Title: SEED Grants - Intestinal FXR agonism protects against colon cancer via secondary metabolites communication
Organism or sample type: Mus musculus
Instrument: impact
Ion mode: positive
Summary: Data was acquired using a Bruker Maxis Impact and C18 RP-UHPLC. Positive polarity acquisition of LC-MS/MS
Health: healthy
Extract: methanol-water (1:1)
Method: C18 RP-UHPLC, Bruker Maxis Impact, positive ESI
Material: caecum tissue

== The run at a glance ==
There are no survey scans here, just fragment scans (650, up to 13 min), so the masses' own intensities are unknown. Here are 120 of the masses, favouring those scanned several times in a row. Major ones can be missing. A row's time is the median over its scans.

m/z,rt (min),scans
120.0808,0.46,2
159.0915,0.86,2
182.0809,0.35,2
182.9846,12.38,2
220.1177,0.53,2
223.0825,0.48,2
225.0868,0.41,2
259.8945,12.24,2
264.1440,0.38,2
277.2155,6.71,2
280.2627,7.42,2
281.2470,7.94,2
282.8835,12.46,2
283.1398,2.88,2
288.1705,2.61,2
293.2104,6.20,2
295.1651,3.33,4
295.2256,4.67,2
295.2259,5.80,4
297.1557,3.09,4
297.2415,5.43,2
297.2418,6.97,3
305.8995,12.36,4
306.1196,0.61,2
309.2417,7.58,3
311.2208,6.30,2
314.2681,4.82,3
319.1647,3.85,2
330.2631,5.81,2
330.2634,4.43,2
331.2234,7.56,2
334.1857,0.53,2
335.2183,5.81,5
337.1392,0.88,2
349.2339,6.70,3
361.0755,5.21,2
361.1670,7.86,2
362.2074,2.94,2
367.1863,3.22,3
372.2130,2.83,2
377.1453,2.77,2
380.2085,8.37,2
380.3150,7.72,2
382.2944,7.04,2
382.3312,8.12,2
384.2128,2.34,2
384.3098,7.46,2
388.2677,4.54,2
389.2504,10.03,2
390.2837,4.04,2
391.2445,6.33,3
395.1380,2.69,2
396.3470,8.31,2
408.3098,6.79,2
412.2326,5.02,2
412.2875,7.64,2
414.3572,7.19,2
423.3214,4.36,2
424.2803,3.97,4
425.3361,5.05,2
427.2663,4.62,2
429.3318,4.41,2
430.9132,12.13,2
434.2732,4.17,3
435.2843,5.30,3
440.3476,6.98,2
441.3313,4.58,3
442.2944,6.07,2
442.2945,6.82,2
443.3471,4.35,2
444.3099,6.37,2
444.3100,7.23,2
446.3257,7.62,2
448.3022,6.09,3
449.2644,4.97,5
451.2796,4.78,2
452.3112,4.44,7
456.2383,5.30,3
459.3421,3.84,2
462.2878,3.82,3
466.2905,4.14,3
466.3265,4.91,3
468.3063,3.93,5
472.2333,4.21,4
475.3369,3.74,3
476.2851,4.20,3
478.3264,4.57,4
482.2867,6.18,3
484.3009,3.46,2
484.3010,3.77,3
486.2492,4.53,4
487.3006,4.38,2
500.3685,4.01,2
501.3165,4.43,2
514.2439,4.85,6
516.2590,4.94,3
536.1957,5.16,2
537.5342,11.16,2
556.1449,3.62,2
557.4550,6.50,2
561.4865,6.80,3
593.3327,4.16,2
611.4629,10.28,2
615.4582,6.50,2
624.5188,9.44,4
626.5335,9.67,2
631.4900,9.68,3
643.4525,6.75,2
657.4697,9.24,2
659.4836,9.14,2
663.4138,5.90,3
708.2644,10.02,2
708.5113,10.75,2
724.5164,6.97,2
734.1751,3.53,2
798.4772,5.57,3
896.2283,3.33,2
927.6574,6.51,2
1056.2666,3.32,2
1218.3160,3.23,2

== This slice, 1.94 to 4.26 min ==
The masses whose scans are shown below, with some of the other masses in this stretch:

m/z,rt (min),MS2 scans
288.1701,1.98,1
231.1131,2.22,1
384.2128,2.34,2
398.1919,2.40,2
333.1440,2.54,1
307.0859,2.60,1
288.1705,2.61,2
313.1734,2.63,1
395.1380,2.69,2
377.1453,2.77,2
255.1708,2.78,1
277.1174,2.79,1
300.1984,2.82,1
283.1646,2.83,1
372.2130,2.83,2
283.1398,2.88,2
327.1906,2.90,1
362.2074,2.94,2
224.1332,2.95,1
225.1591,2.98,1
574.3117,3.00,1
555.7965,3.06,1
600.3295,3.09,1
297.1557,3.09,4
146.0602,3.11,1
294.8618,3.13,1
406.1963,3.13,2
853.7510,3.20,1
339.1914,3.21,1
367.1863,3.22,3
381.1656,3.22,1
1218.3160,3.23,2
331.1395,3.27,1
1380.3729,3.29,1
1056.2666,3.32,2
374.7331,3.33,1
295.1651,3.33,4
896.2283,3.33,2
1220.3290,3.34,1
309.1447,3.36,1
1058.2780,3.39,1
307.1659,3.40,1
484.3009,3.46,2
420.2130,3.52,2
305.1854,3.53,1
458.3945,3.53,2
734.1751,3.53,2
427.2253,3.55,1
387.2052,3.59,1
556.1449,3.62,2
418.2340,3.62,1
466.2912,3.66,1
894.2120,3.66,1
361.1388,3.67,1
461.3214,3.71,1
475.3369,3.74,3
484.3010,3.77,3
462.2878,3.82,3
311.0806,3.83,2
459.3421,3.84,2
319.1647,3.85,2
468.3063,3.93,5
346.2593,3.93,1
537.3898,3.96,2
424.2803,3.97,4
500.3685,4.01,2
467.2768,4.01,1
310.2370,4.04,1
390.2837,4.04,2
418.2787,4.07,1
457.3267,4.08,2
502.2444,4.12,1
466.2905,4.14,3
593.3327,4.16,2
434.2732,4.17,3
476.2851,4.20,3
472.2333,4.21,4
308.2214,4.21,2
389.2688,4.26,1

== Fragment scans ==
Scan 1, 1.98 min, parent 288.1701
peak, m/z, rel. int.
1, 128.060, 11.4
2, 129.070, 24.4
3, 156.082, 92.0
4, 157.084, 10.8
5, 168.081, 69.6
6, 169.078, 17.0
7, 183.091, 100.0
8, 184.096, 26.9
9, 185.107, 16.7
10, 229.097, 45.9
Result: Mass differences fit C3H9N to 229.097. Likely formula C16H21N3O2 ([M+H]+, ion C16H22N3O2+). A better scan would help confirm this. Estimated probability 0.81.

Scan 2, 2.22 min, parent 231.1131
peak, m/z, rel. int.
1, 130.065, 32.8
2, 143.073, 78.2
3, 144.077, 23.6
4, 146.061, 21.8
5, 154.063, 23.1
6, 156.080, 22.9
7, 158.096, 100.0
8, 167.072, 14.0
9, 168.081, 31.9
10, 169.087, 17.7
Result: Likely Tetrahydroharman-3-carboxylic acid, CC1NC(C(=O)O)Cc2c1[nH]c1ccccc21 or a close isomer (C13H14N2O2, [M+H]+). Estimated probability 0.84. Class: Harmala alkaloids.
Possible structures for C13H14N2O2 [M+H]+ (probability): Tetrahydroharman-3-carboxylic acid, CC1NC(C(=O)O)Cc2c1[nH]c1ccccc21 0.42 | something else 0.58

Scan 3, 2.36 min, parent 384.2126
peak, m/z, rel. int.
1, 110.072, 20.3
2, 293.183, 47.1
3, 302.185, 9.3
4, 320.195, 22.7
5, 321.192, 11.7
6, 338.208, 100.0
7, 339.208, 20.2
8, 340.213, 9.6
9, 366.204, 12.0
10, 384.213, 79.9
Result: Likely formula C18H29N3O6 ([M+H]+, ion C18H30N3O6+). Estimated probability 0.92.

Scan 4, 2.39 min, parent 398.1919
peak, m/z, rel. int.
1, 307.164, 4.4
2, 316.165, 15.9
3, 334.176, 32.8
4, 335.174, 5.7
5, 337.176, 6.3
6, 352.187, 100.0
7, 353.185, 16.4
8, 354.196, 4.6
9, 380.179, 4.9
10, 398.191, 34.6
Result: Mass differences fit CH2O2 to 352.187, CH2O2 + H2O to 334.176. Tentative composition C18H28N3O7+. Estimated probability 0.64.

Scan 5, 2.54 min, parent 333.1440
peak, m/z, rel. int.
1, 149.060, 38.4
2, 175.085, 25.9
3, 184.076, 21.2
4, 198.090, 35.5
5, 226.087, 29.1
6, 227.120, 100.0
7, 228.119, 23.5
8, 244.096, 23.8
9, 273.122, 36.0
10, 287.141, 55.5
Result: Unknown.

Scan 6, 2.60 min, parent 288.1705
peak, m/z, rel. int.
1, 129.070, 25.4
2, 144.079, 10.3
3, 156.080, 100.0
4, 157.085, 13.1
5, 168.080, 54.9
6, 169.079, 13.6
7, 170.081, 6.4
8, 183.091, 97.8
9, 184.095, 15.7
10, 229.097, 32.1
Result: Mass differences fit C3H9N to 229.097. Tentative composition C16H22N3O2+. Estimated probability 0.62.

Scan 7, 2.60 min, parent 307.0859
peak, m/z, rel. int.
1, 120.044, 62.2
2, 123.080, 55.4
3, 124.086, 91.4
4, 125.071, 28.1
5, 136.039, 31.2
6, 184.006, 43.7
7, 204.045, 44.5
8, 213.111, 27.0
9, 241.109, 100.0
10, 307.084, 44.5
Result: Ion formula C13H15N4O3S+; adduct and structure open. Estimated probability 0.96. Class: Benzene and substituted derivatives.

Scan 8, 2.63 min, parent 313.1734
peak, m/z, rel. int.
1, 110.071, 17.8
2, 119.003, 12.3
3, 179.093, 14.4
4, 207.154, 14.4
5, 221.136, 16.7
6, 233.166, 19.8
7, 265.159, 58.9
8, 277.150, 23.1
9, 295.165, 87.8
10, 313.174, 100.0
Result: Fragments with one fitting formula: 110.071 C5H8N3+. Possible markers: 110.071 (histidine immonium).

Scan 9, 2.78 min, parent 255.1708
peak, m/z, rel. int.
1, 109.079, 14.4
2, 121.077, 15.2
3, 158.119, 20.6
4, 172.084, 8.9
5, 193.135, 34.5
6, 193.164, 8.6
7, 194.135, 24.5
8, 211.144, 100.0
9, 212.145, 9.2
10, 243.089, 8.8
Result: Tentative composition C13H23N2O3+. A better scan would help confirm this.

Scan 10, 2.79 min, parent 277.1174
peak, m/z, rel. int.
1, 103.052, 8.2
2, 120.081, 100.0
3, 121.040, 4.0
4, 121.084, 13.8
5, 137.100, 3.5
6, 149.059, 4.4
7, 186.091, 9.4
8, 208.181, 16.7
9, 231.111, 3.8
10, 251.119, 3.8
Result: Likely formula C14H16N2O4 ([M+H]+, ion C14H17N2O4+). Estimated probability 0.84. Class: Carboxylic acids and derivatives.
Possible structures for C14H18N2O5 [M+H-H2O]+ (probability): Glutamylphenylalanine, NC(CCC(=O)NC(Cc1ccccc1)C(=O)O)C(=O)O 0.11 | something else 0.89

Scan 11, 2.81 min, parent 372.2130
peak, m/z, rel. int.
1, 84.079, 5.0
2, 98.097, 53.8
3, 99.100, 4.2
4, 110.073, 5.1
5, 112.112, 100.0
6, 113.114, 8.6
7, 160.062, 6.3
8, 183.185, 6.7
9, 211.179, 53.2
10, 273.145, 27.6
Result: Fragments with one fitting formula: 112.112 C7H14N+, 98.097 C6H12N+.

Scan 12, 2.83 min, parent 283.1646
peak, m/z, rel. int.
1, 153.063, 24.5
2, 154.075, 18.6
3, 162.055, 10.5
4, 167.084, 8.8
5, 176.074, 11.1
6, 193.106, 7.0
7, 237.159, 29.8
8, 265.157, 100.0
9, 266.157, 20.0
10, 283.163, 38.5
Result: Mass differences fit CH2O2 to 237.159. Tentative composition C14H23N2O4+.

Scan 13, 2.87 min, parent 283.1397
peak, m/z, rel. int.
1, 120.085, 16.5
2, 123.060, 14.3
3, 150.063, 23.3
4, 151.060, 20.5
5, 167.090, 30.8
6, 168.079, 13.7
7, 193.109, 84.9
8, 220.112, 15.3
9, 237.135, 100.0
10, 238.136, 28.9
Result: Mass differences fit CH2O2 to 237.135. Fragments with one fitting formula: 151.060 C5H11O5+. Ranked ion formulas (unconfirmed): C12H19N4O4+, score 0.20.

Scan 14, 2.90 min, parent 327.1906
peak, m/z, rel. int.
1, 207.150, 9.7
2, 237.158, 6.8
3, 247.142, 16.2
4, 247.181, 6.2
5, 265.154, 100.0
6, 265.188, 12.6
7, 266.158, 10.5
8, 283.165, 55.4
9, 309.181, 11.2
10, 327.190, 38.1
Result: Likely formula C16H26N2O5 ([M+H]+, ion C16H27N2O5+). Estimated probability 0.78.
Possible structures for C16H26N2O5 [M+H]+ (probability): COC(=O)CCCC(O)C(O)C=Cc1nc(C)n(C)c1C(C)O 0.21 | something else 0.79

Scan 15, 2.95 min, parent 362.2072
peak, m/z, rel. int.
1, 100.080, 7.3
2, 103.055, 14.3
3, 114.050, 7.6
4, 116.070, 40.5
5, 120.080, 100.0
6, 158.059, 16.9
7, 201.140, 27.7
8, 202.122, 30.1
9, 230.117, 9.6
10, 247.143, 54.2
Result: [M+H]+ of C19H27N3O4; a weak lead is Val-Phe-Pro, CC(C)C(N)C(=O)NC(Cc1ccccc1)C(=O)N1CCCC1C(=O)O or something close to it. Estimated probability 0.52.
Possible structures for C19H27N3O4 [M+H]+ (probability): Val-Phe-Pro, CC(C)C(N)C(=O)NC(Cc1ccccc1)C(=O)N1CCCC1C(=O)O 0.07 | Phe-Val-Pro, CC(C)C(NC(=O)C(N)Cc1ccccc1)C(=O)N1CCCC1C(=O)O 0.05 | something else 0.88

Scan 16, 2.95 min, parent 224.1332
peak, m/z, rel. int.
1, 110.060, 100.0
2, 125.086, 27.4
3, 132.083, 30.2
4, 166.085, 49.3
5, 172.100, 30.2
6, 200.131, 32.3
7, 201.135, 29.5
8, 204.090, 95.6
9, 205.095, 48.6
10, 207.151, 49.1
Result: Not annotated.

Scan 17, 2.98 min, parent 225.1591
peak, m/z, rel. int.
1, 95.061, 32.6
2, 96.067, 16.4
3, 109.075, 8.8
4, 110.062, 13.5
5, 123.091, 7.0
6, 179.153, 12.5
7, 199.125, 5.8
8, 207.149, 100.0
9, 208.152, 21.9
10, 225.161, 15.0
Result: Mass differences fit H2O to 207.149, CH2O2 to 179.153. Likely formula C12H20N2O2 ([M+H]+, ion C12H21N2O2+). Estimated probability 0.76.

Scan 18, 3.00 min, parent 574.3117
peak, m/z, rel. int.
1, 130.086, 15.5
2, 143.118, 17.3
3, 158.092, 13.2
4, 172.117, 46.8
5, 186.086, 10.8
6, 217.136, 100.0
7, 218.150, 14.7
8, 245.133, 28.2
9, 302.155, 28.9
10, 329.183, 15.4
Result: Fragments with one fitting formula: 158.092 C6H12N3O2+, 143.118 C7H15N2O+, 130.086 C6H12NO2+.

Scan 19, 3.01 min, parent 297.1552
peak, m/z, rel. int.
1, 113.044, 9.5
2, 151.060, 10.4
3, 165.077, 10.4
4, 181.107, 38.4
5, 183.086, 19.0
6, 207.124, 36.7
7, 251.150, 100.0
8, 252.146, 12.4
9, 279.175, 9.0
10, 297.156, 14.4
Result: Mass differences fit CH2O2 to 251.150. Tentative composition C13H21N4O4+. Estimated probability 0.53.

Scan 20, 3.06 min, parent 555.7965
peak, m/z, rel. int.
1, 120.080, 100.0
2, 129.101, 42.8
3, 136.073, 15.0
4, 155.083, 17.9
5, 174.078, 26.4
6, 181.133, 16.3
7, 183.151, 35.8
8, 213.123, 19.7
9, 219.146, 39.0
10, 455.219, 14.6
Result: Fragments with one fitting formula: 120.080 C8H10N+. Possible markers: 120.080 (phenylalanine immonium).

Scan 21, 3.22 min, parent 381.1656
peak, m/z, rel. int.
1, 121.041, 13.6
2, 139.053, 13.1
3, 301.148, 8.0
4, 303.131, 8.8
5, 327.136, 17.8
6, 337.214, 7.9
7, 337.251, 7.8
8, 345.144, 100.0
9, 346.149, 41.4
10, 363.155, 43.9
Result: Mass differences fit H2O to 363.155, 2 H2O to 345.144.

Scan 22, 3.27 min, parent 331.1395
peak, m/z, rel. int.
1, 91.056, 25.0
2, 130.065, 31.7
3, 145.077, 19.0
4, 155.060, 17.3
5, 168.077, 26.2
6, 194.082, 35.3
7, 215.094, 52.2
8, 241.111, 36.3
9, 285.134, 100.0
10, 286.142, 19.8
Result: Mass differences fit CH2O2 to 285.134. Likely formula C16H18N4O4 ([M+H]+, ion C16H19N4O4+). Estimated probability 0.78.

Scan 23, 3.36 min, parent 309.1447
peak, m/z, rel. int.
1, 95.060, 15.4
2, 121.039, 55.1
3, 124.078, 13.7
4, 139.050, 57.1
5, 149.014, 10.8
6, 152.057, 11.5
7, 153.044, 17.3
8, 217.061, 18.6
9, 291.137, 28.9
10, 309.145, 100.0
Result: Fragments with one fitting formula: 139.050 C6H7N2O2+.

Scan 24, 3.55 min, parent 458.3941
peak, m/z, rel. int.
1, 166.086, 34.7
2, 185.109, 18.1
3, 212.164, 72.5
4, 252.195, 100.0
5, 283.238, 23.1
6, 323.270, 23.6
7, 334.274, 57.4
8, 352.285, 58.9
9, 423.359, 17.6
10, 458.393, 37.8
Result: Fragments with one fitting formula: 166.086 C9H12NO2+. Ranked ion formulas (unconfirmed): C25H52N3O4+, score 0.18.

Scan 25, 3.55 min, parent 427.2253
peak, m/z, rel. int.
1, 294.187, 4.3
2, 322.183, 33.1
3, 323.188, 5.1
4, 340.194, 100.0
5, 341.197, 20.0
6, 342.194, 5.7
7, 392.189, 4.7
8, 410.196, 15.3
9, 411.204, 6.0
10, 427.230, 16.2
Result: Ranked ion formulas (unconfirmed): C21H35N2O5S+, score 0.83. Top candidate: [M+H]+ of C21H34N2O5S.

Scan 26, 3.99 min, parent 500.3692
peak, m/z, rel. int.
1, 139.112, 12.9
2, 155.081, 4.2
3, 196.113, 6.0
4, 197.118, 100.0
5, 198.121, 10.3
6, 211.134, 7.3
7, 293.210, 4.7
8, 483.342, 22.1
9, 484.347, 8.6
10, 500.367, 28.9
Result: Mass differences fit NH3 to 483.342. Fragments with one fitting formula: 139.112 C9H15O+. Ranked ion formulas (unconfirmed): C26H50N3O6+, score 0.59.

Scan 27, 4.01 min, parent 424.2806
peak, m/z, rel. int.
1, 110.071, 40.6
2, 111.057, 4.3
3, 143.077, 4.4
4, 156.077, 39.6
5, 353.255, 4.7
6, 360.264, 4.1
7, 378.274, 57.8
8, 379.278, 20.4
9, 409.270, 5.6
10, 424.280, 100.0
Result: Mass differences fit CH2O2 to 378.274. Likely formula C22H37N3O5 ([M+H]+, ion C22H38N3O5+). Estimated probability 0.87. Class: Carboxylic acids and derivatives.
Possible structures for C22H37N3O5 [M+H]+ (probability): O=C(O)CCCCCCCCCCCCCCC(=O)NC(Cc1cnc[nH]1)C(=O)O (in silico) 0.20 | something else 0.80

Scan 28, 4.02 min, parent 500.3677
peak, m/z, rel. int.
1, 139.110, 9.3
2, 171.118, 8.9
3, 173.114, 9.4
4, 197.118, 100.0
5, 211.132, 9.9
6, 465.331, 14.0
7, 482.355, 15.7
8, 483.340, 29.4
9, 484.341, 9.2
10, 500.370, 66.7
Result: Mass differences fit H2O + NH3 to 465.331.

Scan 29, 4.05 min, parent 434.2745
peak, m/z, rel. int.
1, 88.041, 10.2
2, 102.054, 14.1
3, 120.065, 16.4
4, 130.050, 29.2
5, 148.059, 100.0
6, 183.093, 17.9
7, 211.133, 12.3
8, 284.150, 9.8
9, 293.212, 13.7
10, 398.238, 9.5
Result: Fragments with one fitting formula: 130.050 C5H8NO3+, 102.054 C4H8NO2+.

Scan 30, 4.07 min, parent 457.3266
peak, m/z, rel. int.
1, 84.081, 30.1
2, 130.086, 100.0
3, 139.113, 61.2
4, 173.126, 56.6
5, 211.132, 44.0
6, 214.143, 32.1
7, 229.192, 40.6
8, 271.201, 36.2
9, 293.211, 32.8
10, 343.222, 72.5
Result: Tentative composition C24H45N2O6+. Estimated probability 0.54.
Possible structures for C24H44N2O6 [M+H]+ (probability): CCCCCCCCCCCC(=O)NCCCCC(NC(=O)CCCCC(=O)O)C(=O)O 0.23 | something else 0.77

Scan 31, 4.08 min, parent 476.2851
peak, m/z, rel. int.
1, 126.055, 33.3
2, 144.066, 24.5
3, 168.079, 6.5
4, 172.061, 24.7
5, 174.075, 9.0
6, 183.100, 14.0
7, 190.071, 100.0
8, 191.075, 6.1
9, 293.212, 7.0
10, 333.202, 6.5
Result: Fragments with one fitting formula: 172.061 C7H10NO4+, 144.066 C6H10NO3+, 126.055 C6H8NO2+.

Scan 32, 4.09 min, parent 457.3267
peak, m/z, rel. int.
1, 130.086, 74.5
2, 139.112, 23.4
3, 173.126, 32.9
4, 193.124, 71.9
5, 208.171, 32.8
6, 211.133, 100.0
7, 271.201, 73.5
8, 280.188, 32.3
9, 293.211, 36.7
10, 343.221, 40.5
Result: Fragments with one fitting formula: 139.112 C9H15O+, 130.086 C6H12NO2+. Ranked ion formulas (unconfirmed): C24H45N2O6+, score 0.73. Top candidate: [M+H]+ of C24H44N2O6.

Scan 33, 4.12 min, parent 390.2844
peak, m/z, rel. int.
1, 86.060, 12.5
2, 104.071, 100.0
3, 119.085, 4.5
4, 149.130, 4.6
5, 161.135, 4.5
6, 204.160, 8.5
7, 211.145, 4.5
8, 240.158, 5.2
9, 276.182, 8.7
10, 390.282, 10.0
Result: Tentative composition C20H40NO6+. Estimated probability 0.54.

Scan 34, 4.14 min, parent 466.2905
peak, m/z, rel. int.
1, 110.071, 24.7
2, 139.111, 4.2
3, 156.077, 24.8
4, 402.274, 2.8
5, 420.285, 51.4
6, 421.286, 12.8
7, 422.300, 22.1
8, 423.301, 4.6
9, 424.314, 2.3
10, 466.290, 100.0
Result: Mass differences fit CO2 to 422.300, CH2O2 to 420.285. Tentative composition C24H40N3O6+. Estimated probability 0.69.

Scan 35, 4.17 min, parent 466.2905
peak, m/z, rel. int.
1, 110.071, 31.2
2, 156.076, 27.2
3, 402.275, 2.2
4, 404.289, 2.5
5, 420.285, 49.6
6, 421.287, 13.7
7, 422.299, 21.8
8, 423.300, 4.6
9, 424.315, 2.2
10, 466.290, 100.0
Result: Mass differences fit CH2O2 to 420.285. Tentative composition C24H40N3O6+. Estimated probability 0.69.

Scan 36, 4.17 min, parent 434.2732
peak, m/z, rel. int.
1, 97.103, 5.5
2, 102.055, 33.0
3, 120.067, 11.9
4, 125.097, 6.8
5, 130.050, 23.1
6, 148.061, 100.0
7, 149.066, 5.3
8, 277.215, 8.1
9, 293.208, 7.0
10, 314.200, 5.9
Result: Fragments with one fitting formula: 148.061 C5H10NO4+, 130.050 C5H8NO3+, 102.055 C4H8NO2+.

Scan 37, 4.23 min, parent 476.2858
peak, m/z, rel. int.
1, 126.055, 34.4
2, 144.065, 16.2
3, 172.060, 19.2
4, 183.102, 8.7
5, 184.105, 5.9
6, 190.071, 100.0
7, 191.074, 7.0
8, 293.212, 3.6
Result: Fragments with one fitting formula: 144.065 C6H10NO3+, 126.055 C6H8NO2+.

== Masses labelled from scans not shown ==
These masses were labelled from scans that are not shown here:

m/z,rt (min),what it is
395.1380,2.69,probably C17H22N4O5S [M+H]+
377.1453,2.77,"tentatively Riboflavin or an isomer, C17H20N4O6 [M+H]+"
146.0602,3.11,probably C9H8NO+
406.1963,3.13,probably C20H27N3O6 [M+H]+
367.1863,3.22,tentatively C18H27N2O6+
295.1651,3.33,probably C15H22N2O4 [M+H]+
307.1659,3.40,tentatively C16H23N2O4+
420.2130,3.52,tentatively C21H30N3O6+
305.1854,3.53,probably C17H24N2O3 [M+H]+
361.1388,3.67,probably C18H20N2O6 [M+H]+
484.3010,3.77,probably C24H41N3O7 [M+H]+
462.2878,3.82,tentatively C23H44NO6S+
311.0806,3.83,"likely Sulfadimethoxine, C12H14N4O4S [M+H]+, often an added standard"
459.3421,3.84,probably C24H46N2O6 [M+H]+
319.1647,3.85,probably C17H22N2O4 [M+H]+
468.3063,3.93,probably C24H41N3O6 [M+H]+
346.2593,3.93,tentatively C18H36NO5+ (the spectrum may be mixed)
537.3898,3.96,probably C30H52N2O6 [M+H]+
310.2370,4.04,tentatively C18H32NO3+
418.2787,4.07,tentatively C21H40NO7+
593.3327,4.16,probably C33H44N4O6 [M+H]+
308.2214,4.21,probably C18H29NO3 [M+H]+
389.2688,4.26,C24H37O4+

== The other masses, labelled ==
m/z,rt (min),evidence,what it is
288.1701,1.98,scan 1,probably C16H21N3O2 [M+H]+
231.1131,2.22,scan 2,"likely Tetrahydroharman-3-carboxylic acid or an isomer, C13H14N2O2 [M+H]+"
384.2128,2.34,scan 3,probably C18H29N3O6 [M+H]+
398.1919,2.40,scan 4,tentatively C18H28N3O7+
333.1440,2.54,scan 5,unlabelled
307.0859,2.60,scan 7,C13H15N4O3S+
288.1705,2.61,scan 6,tentatively C16H22N3O2+
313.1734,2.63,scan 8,unlabelled
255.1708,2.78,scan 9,tentatively C13H23N2O3+
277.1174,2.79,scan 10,probably C14H16N2O4 [M+H]+
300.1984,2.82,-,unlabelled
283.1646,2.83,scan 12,tentatively C14H23N2O4+
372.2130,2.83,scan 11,unlabelled
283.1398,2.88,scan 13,unlabelled
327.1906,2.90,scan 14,probably C16H26N2O5 [M+H]+
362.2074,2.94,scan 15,"tentatively Val-Phe-Pro or an isomer, C19H27N3O4 [M+H]+"
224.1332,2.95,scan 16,unlabelled
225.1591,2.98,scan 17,probably C12H20N2O2 [M+H]+
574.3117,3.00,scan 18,unlabelled
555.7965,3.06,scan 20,unlabelled
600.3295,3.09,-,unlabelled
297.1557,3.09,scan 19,tentatively C13H21N4O4+
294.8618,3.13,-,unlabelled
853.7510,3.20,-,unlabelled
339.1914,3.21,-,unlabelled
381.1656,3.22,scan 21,unlabelled
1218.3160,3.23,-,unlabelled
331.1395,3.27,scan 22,probably C16H18N4O4 [M+H]+
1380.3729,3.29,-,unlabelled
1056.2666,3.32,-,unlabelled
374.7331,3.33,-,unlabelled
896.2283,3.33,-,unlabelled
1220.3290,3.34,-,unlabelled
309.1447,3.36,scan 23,unlabelled
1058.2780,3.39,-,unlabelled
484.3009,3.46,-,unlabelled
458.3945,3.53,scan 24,unlabelled
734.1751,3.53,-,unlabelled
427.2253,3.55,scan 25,unlabelled
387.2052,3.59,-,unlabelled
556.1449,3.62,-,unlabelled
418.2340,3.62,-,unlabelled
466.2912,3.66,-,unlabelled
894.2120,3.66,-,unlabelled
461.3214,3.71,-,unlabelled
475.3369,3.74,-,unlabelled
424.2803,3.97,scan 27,probably C22H37N3O5 [M+H]+
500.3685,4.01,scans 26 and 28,unlabelled
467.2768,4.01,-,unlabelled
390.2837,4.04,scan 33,tentatively C20H40NO6+
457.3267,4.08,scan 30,tentatively C24H45N2O6+
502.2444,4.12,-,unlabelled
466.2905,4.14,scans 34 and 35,tentatively C24H40N3O6+
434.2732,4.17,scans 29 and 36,unlabelled
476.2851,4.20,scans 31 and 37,unlabelled
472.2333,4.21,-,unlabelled